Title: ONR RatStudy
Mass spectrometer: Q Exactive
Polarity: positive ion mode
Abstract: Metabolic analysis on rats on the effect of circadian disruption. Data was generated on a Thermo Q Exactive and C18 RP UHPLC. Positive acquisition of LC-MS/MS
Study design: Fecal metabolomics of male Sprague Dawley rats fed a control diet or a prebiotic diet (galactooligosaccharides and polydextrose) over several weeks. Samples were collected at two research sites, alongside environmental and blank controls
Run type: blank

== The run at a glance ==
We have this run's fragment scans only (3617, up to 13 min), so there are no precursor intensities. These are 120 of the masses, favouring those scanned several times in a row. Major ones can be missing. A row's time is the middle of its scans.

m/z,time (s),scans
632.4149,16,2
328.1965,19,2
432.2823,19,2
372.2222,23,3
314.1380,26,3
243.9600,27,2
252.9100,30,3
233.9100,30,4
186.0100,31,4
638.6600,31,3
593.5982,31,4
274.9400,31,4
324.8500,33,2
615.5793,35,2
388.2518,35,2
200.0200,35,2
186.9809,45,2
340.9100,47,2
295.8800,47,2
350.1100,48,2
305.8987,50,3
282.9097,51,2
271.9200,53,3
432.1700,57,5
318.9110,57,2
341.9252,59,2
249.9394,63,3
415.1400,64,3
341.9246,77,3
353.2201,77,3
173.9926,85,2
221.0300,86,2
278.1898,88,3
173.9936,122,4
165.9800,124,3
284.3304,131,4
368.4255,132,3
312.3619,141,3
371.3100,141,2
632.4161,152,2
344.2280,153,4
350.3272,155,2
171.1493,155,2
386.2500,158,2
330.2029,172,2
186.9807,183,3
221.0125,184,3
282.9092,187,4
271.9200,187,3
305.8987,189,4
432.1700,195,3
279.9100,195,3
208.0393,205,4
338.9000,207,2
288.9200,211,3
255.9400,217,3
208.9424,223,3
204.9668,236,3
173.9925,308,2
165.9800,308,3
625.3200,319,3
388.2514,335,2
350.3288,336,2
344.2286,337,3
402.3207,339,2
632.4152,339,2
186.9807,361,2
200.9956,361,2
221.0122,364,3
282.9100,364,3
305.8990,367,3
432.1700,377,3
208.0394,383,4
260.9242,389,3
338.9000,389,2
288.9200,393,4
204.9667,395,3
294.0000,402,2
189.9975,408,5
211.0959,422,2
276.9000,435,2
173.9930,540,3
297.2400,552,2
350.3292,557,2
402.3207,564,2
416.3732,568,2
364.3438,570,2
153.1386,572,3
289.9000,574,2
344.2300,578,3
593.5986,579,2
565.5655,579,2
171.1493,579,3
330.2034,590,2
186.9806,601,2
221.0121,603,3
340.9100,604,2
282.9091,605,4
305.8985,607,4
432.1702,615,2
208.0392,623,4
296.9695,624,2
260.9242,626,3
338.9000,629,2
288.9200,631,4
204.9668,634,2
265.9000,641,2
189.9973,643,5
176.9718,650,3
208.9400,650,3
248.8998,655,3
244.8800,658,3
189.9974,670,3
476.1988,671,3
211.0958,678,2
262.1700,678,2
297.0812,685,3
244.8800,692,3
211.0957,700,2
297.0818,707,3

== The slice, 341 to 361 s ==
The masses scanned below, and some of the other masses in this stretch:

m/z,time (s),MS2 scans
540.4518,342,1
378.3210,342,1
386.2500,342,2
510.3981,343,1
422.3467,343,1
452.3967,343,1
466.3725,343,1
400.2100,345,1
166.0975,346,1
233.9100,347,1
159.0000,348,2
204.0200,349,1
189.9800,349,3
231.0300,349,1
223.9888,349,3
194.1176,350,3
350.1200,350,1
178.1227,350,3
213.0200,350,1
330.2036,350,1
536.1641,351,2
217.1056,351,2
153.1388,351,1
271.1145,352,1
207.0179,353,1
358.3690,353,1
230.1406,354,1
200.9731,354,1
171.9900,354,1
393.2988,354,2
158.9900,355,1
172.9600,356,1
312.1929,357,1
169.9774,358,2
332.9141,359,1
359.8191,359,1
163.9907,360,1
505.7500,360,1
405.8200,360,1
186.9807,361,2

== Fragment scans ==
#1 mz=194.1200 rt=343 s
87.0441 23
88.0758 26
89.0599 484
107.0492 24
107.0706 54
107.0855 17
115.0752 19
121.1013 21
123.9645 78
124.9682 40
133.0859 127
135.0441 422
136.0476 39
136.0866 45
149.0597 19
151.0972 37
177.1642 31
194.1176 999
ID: The ion is C11H16NO2+.
Assigned peaks:
- m/z 194.1176 C11H16NO2+ precursor
- m/z 135.0441 C8H7O2+ loss of C3H9N
- m/z 121.1013 C9H13+ loss of C2H3NO2
- m/z 107.0492 C7H7O+ loss of C4H9NO
- m/z 88.0758 C4H10NO+
- m/z 87.0441 C4H7O2+

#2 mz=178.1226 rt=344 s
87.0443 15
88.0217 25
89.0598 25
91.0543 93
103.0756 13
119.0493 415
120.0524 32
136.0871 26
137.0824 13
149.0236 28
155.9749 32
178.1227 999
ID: The ion is C11H16NO+.
Assigned peaks:
- m/z 178.1227 C11H16NO+ precursor
- m/z 119.0493 C8H7O+ loss of C3H9N
- m/z 91.0543 C7H7+ loss of C4H9NO

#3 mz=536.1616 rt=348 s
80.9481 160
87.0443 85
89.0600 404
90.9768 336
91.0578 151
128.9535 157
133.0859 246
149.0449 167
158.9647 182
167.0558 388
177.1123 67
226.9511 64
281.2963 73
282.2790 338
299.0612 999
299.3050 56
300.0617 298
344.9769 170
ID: Reads as siloxane background ion. A better scan would help confirm this.

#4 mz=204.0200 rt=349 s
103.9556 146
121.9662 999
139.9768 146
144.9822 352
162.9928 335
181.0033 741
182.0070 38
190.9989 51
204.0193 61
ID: Reads as metal adduct ion.

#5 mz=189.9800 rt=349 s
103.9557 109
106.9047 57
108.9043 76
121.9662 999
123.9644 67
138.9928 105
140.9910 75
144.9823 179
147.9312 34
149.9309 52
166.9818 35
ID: Reads as inorganic or metal-containing ion.

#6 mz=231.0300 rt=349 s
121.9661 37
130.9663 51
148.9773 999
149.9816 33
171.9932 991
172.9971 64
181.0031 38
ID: Reads as iron adduct ion (FeC6H13N3O3+).

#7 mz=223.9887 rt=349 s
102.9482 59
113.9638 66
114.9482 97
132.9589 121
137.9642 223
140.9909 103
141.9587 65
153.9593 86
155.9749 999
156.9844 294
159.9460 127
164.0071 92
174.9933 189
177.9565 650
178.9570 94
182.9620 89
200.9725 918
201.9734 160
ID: Reads as inorganic or metal-containing ion.

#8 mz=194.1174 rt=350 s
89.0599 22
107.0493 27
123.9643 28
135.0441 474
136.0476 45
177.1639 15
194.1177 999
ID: The ion is C11H16NO2+.
Assigned peaks:
- m/z 194.1177 C11H16NO2+ precursor
- m/z 135.0441 C8H7O2+ loss of C3H9N
- m/z 107.0493 C7H7O+ loss of C4H9NO

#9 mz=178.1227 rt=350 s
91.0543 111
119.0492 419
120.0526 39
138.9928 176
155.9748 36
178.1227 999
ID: The ion is C11H16NO+.
Assigned peaks:
- m/z 178.1227 C11H16NO+ precursor
- m/z 119.0492 C8H7O+ loss of C3H9N
- m/z 91.0543 C7H7+ loss of C4H9NO

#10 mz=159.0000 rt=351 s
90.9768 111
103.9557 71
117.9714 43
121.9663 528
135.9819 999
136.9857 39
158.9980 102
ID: Reads as inorganic or metal-containing ion.

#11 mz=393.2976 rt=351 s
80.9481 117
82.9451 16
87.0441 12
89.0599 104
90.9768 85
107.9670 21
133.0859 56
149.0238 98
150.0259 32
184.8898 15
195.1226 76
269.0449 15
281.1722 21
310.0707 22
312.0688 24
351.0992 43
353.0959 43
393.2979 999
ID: Ion formula probably C24H41O4+. A better scan would help confirm this.

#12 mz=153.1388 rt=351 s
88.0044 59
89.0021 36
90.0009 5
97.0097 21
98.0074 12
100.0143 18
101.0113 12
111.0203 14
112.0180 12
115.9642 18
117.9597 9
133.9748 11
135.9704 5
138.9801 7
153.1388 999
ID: Ion formula probably C9H17N2+. Another ion of the same compound would help confirm this.

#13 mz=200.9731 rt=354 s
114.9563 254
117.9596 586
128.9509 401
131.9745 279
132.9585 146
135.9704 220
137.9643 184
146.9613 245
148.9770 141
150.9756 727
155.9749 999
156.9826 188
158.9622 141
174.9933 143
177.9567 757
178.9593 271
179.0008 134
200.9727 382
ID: Losses from the precursor: C2H2O to 158.9622, CO2 to 156.9826.

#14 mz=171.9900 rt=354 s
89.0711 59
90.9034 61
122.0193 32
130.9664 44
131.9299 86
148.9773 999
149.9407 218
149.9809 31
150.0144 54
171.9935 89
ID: Reads as inorganic or metal-containing ion.

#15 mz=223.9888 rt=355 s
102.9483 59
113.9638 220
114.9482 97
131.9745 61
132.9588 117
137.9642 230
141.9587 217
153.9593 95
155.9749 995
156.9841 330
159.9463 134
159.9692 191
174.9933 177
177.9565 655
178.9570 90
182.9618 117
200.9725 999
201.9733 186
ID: Reads as inorganic or metal-containing ion.

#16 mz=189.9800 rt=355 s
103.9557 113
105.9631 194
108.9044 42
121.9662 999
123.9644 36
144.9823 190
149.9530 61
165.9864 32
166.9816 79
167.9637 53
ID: Reads as inorganic or metal-containing ion.

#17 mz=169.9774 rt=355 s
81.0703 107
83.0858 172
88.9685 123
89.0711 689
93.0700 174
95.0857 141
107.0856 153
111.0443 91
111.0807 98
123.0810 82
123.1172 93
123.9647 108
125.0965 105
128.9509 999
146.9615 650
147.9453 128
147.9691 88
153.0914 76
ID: Reads as inorganic or metal-containing ion. A better scan would help confirm this.

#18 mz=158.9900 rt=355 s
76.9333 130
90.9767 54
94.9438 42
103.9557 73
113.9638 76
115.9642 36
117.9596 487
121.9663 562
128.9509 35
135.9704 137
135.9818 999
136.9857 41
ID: Reads as inorganic or metal-containing ion.

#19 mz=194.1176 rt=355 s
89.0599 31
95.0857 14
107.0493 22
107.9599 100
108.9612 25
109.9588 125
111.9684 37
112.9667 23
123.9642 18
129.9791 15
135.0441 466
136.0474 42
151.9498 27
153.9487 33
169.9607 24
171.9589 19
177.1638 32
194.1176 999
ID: The ion is C11H16NO2+.
Assigned peaks:
- m/z 194.1176 C11H16NO2+ precursor
- m/z 135.0441 C8H7O2+ loss of C3H9N
- m/z 107.0493 C7H7O+ loss of C4H9NO

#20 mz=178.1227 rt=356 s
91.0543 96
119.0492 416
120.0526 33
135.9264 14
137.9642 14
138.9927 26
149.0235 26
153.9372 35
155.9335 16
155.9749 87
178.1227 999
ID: Ion formula probably C11H16NO+.
Assigned peaks:
- m/z 178.1227 C11H16NO+ precursor
- m/z 119.0492 C8H7O+ loss of C3H9N
- m/z 91.0543 C7H7+ loss of C4H9NO
Structure candidates for C11H16NO [M]+, most likely first:
- trimethyl(phenacyl)azanium, C[N+](C)(C)CC(=O)c1ccccc1 (15%)
- none of these (85%)

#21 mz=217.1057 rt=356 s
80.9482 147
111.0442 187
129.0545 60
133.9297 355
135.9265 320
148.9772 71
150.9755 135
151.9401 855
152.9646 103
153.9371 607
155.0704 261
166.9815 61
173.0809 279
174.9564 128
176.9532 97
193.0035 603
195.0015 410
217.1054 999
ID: Ion formula probably C9H14N4NaO+. A better scan would help confirm this. Some main peaks are unassigned, so the spectrum may be mixed.

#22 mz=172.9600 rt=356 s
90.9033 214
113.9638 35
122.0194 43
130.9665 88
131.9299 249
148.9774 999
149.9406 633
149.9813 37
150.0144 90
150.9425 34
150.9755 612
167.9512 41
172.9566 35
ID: Reads as inorganic or metal-containing ion.

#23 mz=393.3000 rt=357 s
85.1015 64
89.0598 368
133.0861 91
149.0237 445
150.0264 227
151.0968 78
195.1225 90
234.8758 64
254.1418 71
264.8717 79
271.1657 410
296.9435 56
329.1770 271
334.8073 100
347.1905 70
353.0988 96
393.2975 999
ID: Ion formula probably C24H41O4+.

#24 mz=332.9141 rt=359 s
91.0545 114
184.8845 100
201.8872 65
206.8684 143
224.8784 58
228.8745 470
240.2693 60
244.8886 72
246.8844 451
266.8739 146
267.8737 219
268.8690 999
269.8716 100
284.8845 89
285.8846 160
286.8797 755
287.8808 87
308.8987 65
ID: Reads as inorganic or metal-containing ion.

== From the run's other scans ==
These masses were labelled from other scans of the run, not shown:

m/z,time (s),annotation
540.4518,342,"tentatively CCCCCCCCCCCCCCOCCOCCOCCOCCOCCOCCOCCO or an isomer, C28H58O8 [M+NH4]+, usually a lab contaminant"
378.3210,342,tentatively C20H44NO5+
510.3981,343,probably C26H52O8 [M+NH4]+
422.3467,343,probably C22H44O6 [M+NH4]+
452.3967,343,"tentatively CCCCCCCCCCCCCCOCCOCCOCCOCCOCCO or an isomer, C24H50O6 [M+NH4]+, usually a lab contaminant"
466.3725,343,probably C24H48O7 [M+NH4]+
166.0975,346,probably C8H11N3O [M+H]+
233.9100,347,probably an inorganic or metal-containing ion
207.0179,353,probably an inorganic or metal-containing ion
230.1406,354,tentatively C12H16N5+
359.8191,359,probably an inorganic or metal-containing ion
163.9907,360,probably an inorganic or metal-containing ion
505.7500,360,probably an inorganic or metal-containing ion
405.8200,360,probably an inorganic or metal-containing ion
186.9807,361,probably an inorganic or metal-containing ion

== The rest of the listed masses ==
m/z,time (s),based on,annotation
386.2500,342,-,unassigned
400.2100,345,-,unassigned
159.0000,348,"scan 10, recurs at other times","probably an inorganic or metal-containing ion (perhaps background, or a peak's tail)"
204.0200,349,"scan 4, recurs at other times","probably a metal adduct ion (perhaps background, or a peak's tail)"
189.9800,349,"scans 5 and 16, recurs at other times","probably an inorganic or metal-containing ion (perhaps background, or a peak's tail)"
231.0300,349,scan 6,probably an iron adduct ion
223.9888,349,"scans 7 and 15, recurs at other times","probably an inorganic or metal-containing ion (perhaps background, or a peak's tail)"
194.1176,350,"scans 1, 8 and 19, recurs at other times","C11H16NO2+ (perhaps background, or a peak's tail)"
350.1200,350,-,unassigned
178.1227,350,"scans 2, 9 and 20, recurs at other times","C11H16NO+ (perhaps background, or a peak's tail)"
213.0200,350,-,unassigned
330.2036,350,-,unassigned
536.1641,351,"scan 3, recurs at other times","probably a siloxane background ion (perhaps background, or a peak's tail)"
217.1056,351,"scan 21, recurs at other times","tentatively C9H14N4NaO+ (the spectrum may be mixed) (perhaps background, or a peak's tail)"
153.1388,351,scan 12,tentatively C9H17N2+
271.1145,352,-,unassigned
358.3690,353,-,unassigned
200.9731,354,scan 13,unassigned
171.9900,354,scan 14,probably an inorganic or metal-containing ion
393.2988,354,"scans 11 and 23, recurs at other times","tentatively C24H41O4+ (perhaps background, or a peak's tail)"
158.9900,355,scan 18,probably an inorganic or metal-containing ion
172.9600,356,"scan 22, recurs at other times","probably an inorganic or metal-containing ion (perhaps background, or a peak's tail)"
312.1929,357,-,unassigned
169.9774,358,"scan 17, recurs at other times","probably an inorganic or metal-containing ion (perhaps background, or a peak's tail)"
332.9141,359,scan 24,probably an inorganic or metal-containing ion